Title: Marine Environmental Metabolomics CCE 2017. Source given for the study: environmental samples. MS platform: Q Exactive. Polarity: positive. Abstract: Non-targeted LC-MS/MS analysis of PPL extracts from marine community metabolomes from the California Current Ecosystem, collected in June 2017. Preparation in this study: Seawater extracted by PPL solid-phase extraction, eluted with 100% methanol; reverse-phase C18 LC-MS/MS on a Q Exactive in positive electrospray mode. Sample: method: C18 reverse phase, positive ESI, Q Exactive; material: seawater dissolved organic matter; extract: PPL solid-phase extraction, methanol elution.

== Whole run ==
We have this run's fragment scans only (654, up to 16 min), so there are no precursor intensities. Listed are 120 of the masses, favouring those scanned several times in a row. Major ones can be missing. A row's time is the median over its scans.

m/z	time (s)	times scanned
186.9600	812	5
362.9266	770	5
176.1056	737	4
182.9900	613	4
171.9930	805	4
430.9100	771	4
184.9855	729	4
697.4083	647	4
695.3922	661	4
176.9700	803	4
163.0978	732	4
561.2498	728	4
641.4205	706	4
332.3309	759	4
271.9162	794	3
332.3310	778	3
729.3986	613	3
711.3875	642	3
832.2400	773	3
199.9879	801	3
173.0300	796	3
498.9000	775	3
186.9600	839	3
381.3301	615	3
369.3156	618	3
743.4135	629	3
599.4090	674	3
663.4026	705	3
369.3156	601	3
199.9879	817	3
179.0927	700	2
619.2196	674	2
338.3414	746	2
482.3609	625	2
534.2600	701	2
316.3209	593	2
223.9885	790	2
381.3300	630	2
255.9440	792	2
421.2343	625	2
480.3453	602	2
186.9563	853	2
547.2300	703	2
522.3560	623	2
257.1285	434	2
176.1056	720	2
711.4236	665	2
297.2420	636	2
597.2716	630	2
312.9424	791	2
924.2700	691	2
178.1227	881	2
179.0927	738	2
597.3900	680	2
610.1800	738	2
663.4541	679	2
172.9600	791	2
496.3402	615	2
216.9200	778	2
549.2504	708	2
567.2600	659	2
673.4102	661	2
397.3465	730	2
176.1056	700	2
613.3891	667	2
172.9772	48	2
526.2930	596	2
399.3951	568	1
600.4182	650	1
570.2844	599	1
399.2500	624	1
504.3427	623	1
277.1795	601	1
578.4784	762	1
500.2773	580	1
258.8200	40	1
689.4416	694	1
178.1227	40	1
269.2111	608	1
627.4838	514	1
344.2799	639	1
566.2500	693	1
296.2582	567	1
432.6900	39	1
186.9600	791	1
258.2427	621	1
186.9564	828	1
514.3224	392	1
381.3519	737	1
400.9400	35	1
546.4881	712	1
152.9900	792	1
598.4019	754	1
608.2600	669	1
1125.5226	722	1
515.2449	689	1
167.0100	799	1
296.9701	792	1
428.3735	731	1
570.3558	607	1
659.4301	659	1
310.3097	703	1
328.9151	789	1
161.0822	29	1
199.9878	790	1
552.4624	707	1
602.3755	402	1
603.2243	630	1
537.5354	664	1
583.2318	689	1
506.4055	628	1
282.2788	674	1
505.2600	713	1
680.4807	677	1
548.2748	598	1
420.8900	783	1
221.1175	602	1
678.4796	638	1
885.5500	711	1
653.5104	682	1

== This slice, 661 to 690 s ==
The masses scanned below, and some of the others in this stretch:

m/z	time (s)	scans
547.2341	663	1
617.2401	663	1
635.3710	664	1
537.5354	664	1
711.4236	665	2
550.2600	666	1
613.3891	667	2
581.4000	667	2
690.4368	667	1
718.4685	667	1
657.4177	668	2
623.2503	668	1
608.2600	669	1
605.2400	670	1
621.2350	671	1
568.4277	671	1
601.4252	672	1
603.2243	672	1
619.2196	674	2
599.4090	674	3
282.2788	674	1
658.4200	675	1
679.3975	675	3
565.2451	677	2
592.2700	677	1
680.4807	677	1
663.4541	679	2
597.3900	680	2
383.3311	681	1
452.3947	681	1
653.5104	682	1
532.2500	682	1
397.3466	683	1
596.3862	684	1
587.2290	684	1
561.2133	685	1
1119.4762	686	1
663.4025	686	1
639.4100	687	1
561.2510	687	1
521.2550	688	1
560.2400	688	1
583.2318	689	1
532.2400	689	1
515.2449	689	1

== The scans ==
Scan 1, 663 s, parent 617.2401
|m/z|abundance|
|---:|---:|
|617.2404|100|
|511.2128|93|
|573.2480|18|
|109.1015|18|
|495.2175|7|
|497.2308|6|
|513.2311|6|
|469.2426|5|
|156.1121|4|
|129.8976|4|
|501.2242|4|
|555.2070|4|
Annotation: Ion formula probably C36H33N4O6+.
Fragment ions: 617.2404: C36H33N4O6+ (precursor); 109.1015: C8H13+

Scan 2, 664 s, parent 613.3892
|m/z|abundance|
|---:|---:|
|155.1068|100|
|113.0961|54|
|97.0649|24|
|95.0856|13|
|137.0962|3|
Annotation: Ion formula probably C40H53O5+.
Fragment ions: 155.1068: C9H15O2+; 113.0961: C7H13O+; 97.0649: C6H9O+; 95.0856: C7H11+

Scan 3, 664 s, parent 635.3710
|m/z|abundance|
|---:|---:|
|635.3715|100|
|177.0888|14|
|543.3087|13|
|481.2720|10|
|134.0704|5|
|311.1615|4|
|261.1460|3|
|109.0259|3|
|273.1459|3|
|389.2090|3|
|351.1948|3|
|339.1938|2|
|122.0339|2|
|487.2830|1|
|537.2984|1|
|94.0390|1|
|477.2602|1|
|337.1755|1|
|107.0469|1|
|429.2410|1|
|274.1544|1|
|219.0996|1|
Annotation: Ion C40H52NaO5+, likely [M+Na]+ of C40H52O5; structure open. Another ion of the same compound would help confirm this.
Fragment ions: 635.3715: C40H52NaO5+ (precursor); 543.3087: C33H44NaO5+; 537.2984: C34H42NaO4+; 481.2720: C31H38NaO3+; 477.2602: C28H38NaO5+; 429.2410: C27H34NaO3+; 389.2090: C24H30NaO3+; 351.1948: C23H27O3+; 339.1938: C20H28NaO3+; 311.1615: C18H24NaO3+; 273.1459: C15H22NaO3+; 261.1460: C14H22NaO3+; 219.0996: C11H16NaO3+; 177.0888: C9H14NaO2+; 109.0259: C4H6NaO2+; 107.0469: C5H8NaO+

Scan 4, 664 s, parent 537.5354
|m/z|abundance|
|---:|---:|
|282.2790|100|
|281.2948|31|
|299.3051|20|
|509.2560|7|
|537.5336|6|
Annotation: [M+H]+ of C34H68N2O2; probably N-[2-(hexadecanoylamino)ethyl]hexadecanamide, CCCCCCCCCCCCCCCC(=O)NCCNC(=O)CCCCCCCCCCCCCCC or a near isomer.
Fragment ions: 537.5336: C34H69N2O2+ (precursor); 299.3051: C18H39N2O+; 282.2790: C18H36NO+; 281.2948: C18H37N2+

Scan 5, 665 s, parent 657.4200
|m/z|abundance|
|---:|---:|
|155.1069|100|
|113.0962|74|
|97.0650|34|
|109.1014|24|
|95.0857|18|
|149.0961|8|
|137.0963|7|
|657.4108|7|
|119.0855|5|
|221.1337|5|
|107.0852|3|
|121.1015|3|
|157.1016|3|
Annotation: Fragments with one fitting formula: 155.1069 C9H15O2+, 149.0961 C10H13O+, 137.0963 C9H13O+, 119.0855 C9H11+, 113.0962 C7H13O+, 109.1014 C8H13+, 97.0650 C6H9O+, 95.0857 C7H11+. Candidate ion formulas, none certain: C35H61O11+ 0.47. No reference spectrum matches.

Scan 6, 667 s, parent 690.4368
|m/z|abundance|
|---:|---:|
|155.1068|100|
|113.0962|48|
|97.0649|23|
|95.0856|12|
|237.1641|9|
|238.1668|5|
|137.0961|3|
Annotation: Ion C42H60NO7+, likely [M+NH4]+ of C42H56O7; structure open. Another ion of the same compound would help confirm this.
Fragment ions: 237.1641: C18H21+; 155.1068: C9H15O2+; 113.0962: C7H13O+; 97.0649: C6H9O+; 95.0856: C7H11+

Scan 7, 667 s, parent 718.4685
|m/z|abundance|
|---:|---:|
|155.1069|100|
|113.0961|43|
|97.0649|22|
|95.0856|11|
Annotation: Candidate ion formulas, none certain: C44H64NO7+ 0.66. Top candidate: [M+H]+ of C44H63NO7. Under C44H64NO7+: fragment formulas: 155.1069 C9H15O2+, 113.0961 C7H13O+, 97.0649 C6H9O+, 95.0856 C7H11+. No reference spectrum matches.

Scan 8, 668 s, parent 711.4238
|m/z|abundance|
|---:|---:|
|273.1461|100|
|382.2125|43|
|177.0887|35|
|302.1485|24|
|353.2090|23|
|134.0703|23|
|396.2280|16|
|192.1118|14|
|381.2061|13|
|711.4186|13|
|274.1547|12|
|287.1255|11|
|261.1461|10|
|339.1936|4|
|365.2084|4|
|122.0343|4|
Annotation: Candidate ion formulas, none certain: C43H60NaO7+ 0.21. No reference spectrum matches.

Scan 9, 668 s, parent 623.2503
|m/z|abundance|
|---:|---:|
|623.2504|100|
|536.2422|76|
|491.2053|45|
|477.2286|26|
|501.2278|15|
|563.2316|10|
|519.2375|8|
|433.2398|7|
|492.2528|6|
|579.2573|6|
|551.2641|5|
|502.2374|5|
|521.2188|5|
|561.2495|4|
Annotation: Candidate ion formulas, none certain: C35H35N4O7+ 0.11. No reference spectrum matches.

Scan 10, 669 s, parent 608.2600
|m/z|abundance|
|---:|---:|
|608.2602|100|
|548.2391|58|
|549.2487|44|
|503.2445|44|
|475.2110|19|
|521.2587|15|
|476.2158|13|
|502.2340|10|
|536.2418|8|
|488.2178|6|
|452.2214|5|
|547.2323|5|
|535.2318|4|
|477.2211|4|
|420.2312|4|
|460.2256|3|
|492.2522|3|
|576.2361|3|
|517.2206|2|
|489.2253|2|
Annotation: Mass differences fit C2H4O2 to 548.2391. Candidate ion formulas, none certain: C32H38N3O9+ 0.31. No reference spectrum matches.

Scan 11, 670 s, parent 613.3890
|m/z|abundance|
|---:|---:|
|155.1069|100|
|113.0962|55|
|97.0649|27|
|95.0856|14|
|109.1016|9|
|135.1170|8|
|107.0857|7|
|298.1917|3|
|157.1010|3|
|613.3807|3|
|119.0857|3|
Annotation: Elutes with scan 3, and together they fit one molecule, C40H52O5, as [M+Na]+ there and [M+H]+ here. So this ion is probably C40H53O5+.
Fragment ions: 155.1069: C9H15O2+; 135.1170: C10H15+; 113.0962: C7H13O+; 109.1016: C8H13+; 107.0857: C8H11+; 97.0649: C6H9O+; 95.0856: C7H11+

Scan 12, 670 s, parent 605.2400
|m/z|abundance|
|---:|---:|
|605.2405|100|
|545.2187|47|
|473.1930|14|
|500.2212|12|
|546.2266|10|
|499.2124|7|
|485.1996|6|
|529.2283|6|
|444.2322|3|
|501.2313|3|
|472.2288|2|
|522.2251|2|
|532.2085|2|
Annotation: Ion C35H33N4O6+, likely [M+H]+ of C35H32N4O6; structure open. A better scan would help confirm this.
Fragment ions: 605.2405: C35H33N4O6+ (precursor); 545.2187: C33H29N4O4+; 485.1996: C33H27NO3+•; 444.2322: C32H30NO+
Structure candidates for C35H32N4O6 [M+H]+, most likely first: 0.44 C=Cc1c(C)c2cc3nc(c4c5[nH]c(cc6nc(cc1[nH]2)C(C)=C6CC)c(C)c5C(=O)C4(O)C(=O)OC)C(C=CC(=O)O)=C3C; 0.56 not listed

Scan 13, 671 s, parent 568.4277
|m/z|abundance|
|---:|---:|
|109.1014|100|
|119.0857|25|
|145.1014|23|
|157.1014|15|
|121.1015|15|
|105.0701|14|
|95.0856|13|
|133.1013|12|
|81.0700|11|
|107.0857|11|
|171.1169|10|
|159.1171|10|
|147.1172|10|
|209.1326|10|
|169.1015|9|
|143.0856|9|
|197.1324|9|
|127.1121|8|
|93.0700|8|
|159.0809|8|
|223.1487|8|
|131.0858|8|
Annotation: Fragments with one fitting formula: 171.1169 C13H15+, 169.1015 C13H13+, 159.1171 C12H15+, 157.1014 C12H13+, 147.1172 C11H15+, 145.1014 C11H13+, 143.0856 C11H11+, 133.1013 C10H13+, 131.0858 C10H11+, 127.1121 C8H15O+, 121.1015 C9H13+, 119.0857 C9H11+, 109.1014 C8H13+, 107.0857 C8H11+, 105.0701 C8H9+, 95.0856 C7H11+, 93.0700 C7H9+, 81.0700 C6H9+. Candidate ion formulas, none certain: C36H59NO2P+ 0.17. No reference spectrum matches.

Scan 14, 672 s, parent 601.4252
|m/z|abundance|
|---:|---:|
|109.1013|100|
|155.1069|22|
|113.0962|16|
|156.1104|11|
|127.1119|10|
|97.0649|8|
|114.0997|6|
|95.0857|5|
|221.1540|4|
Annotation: Composition C40H57O4+; not identified further.
Fragment ions: 221.1540: C14H21O2+; 155.1069: C9H15O2+; 127.1119: C8H15O+; 113.0962: C7H13O+; 109.1013: C8H13+; 97.0649: C6H9O+; 95.0857: C7H11+

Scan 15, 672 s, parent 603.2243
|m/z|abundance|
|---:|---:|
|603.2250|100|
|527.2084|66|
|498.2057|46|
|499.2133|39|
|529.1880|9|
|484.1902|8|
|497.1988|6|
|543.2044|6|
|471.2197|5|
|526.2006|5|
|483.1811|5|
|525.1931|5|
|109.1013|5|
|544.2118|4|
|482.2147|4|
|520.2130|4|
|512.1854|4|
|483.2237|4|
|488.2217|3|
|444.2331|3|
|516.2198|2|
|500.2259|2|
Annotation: Ion formula probably C35H31N4O6+.
Fragment ions: 603.2250: C35H31N4O6+ (precursor); 529.1880: C32H25N4O4+; 527.2084: C33H27N4O3+; 525.1931: C33H25N4O3+; 520.2130: C33H30NO5+; 512.1854: C34H26NO4+; 498.2057: C34H28NO3+; 488.2217: C33H30NO3+; 484.1902: C33H26NO3+; 109.1013: C8H13+
Structure candidates for C35H30N4O6 [M+H]+, most likely first: 0.46 C=CC1=C(C)C2=NC1=CC1=C(C)C3=C(O)C(O)(C(=O)OC)C(=C4N=C(C=c5[nH]c(c(C=C)c5C)=C2)C(C)=C4C=CC(=O)O)C3=N1; 0.54 not listed

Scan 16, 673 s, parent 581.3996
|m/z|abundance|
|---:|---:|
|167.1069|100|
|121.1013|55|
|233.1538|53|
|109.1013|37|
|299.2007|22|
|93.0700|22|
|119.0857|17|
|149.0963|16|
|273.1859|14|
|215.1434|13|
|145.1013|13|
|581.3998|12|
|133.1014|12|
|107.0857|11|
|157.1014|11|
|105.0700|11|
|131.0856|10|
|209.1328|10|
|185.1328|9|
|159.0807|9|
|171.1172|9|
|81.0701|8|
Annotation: Ion formula probably C40H53O3+.
Fragment ions: 581.3998: C40H53O3+ (precursor); 299.2007: C20H27O2+; 273.1859: C18H25O2+; 233.1538: C15H21O2+; 215.1434: C15H19O+; 209.1328: C16H17+; 185.1328: C14H17+; 171.1172: C13H15+; 167.1069: C10H15O2+; 159.0807: C11H11O+; 157.1014: C12H13+; 149.0963: C10H13O+; 145.1013: C11H13+; 133.1014: C10H13+; 131.0856: C10H11+; 121.1013: C9H13+; 119.0857: C9H11+; 109.1013: C8H13+; 107.0857: C8H11+; 105.0700: C8H9+; 93.0700: C7H9+; 81.0701: C6H9+

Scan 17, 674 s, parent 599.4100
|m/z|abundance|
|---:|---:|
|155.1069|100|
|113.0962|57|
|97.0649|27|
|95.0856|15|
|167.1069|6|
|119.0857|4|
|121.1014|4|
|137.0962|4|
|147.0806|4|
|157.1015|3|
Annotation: Ion formula probably C40H55O4+.
Fragment ions: 167.1069: C10H15O2+; 155.1069: C9H15O2+; 119.0857: C9H11+; 113.0962: C7H13O+; 97.0649: C6H9O+; 95.0856: C7H11+

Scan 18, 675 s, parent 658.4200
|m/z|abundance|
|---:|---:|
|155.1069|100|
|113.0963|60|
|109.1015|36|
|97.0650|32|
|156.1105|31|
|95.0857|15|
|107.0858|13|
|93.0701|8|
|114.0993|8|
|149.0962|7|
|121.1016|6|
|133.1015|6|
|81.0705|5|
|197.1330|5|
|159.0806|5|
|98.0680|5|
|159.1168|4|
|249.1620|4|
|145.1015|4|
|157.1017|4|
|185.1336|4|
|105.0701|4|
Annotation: Fragments with one fitting formula: 155.1069 C9H15O2+, 149.0962 C10H13O+, 133.1015 C10H13+, 121.1016 C9H13+, 113.0963 C7H13O+, 109.1015 C8H13+, 107.0858 C8H11+, 97.0650 C6H9O+, 95.0857 C7H11+, 93.0701 C7H9+. No formula scored well. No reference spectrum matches.

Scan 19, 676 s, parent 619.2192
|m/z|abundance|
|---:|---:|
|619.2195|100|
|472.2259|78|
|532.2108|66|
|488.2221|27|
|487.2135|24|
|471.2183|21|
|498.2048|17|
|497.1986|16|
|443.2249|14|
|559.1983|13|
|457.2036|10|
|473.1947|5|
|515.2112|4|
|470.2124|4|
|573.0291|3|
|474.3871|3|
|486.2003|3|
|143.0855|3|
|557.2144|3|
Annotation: Mass differences fit C2H4O2 to 559.1983. Candidate ion formulas, none certain: C35H31N4O7+ 0.10. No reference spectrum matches.

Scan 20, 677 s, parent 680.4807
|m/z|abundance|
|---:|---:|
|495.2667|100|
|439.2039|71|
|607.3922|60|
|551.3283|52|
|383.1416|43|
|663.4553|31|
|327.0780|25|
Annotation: [M+NH4]+ of C42H63O4P, probably Tris(2,4-di-tert-butylphenyl)phosphate, CC(C)(C)c1ccc(OP(=O)(Oc2ccc(C(C)(C)C)cc2C(C)(C)C)Oc2ccc(C(C)(C)C)cc2C(C)(C)C)c(C(C)(C)C)c1.
Fragment ions: 663.4553: C42H64O4P+; 607.3922: C38H56O4P+; 551.3283: C34H48O4P+; 495.2667: C30H40O4P+; 439.2039: C26H32O4P+; 383.1416: C22H24O4P+; 327.0780: C18H16O4P+
Structure candidates for C42H63O4P [M+NH4]+, most likely first: 0.84 Tris(2,4-di-tert-butylphenyl)phosphate, CC(C)(C)c1ccc(OP(=O)(Oc2ccc(C(C)(C)C)cc2C(C)(C)C)Oc2ccc(C(C)(C)C)cc2C(C)(C)C)c(C(C)(C)C)c1; 0.16 not listed

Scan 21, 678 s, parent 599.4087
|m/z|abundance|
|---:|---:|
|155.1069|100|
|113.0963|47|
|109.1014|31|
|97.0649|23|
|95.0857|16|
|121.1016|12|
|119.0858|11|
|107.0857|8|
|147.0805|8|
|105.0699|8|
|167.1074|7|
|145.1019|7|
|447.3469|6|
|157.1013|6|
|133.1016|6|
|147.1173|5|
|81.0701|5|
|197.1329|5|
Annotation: Ion formula probably C40H55O4+.
Fragment ions: 447.3469: C28H47O4+; 197.1329: C15H17+; 167.1074: C10H15O2+; 157.1013: C12H13+; 155.1069: C9H15O2+; 147.1173: C11H15+; 147.0805: C10H11O+; 145.1019: C11H13+; 133.1016: C10H13+; 121.1016: C9H13+; 119.0858: C9H11+; 113.0963: C7H13O+; 109.1014: C8H13+; 107.0857: C8H11+; 105.0699: C8H9+; 97.0649: C6H9O+; 95.0857: C7H11+; 81.0701: C6H9+

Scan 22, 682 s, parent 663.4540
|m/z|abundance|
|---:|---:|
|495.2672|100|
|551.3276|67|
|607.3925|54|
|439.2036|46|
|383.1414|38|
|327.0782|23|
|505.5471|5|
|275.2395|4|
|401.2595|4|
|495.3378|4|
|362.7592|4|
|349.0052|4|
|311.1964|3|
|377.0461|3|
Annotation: Elutes with scan 20, and together they fit one molecule, C42H63O4P, as [M+NH4]+ there and [M+H]+ here. C42H63O4P, seen as [M+H]+. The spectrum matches Tris(2,4-di-tert-butylphenyl)phosphate, CC(C)(C)c1cc(C(C)(C)C)ccc1OP(=O)(Oc1ccc(C(C)(C)C)cc1C(C)(C)C)Oc1ccc(C(C)(C)C)cc1C(C)(C)C (MSI level 2).
Fragment ions: 607.3925: C38H56O4P+; 551.3276: C34H48O4P+; 495.2672: C30H40O4P+; 439.2036: C26H32O4P+; 383.1414: C22H24O4P+

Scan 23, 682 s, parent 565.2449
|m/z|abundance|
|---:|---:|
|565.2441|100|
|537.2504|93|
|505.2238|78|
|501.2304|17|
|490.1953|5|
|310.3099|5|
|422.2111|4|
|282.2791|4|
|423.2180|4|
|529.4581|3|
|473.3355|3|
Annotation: Mass differences fit CO to 537.2504, C2H4O2 to 505.2238. No formula scored well. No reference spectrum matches.

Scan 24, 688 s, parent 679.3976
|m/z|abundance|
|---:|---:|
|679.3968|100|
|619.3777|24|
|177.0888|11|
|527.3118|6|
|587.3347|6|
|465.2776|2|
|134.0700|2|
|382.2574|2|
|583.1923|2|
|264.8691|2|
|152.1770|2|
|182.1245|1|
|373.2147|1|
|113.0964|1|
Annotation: Ion C42H56NaO6+, likely [M+Na]+ of C42H56O6; structure open.
Fragment ions: 679.3968: C42H56NaO6+ (precursor); 587.3347: C35H48NaO6+; 527.3118: C33H44NaO4+; 373.2147: C24H30NaO2+; 177.0888: C9H14NaO2+; 113.0964: C7H13O+

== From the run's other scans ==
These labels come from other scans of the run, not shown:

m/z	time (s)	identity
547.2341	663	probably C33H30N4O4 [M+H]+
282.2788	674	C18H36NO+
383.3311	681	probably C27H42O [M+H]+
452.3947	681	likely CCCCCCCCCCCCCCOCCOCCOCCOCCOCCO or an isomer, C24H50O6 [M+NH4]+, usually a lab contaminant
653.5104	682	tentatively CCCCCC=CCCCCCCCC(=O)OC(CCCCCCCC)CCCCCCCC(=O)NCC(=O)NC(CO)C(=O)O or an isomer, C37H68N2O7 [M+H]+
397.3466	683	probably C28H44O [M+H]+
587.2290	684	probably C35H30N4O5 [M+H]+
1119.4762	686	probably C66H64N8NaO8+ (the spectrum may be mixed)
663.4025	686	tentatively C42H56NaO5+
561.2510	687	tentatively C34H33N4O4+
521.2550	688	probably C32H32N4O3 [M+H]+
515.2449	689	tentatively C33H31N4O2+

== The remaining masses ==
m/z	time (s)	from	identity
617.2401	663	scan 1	tentatively C36H33N4O6+
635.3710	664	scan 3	probably C40H52O5 [M+Na]+
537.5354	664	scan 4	likely N-[2-(hexadecanoylamino)ethyl]hexadecanamide or an isomer, C34H68N2O2 [M+H]+, usually a lab contaminant
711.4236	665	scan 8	unassigned
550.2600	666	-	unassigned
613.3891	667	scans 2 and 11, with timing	probably [M+H]+ of the molecule that gives 635.3710 (C40H52O5)
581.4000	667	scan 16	tentatively C40H53O3+
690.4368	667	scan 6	probably C42H56O7 [M+NH4]+
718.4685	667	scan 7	unassigned
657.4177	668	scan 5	unassigned
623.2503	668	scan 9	unassigned
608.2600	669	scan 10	unassigned
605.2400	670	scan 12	probably C35H32N4O6 [M+H]+
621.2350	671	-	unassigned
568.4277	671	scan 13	unassigned
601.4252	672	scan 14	C40H57O4+
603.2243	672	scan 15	tentatively C35H31N4O6+
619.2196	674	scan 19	unassigned
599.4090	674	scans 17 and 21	tentatively C40H55O4+
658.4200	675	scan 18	unassigned
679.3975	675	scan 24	probably C42H56O6 [M+Na]+
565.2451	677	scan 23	unassigned
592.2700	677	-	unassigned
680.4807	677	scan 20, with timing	probably [M+NH4]+ of the molecule that gives 663.4541 (putatively Tris(2,4-di-tert-butylphenyl)phosphate), usually a lab contaminant
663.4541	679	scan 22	putatively Tris(2,4-di-tert-butylphenyl)phosphate, C42H63O4P [M+H]+, usually a lab contaminant
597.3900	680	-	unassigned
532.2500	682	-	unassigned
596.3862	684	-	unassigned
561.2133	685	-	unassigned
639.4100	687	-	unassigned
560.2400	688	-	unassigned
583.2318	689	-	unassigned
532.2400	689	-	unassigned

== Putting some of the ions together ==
- At 664 s, 2 masses probably come from one molecule, C40H52O5: 635.3710 [M+Na]+ and 613.3891 [M+H]+.
- At 679 s, 2 masses probably come from one molecule, putatively Tris(2,4-di-tert-butylphenyl)phosphate (C42H63O4P), usually a lab contaminant: 663.4541 [M+H]+ and 680.4807 [M+NH4]+.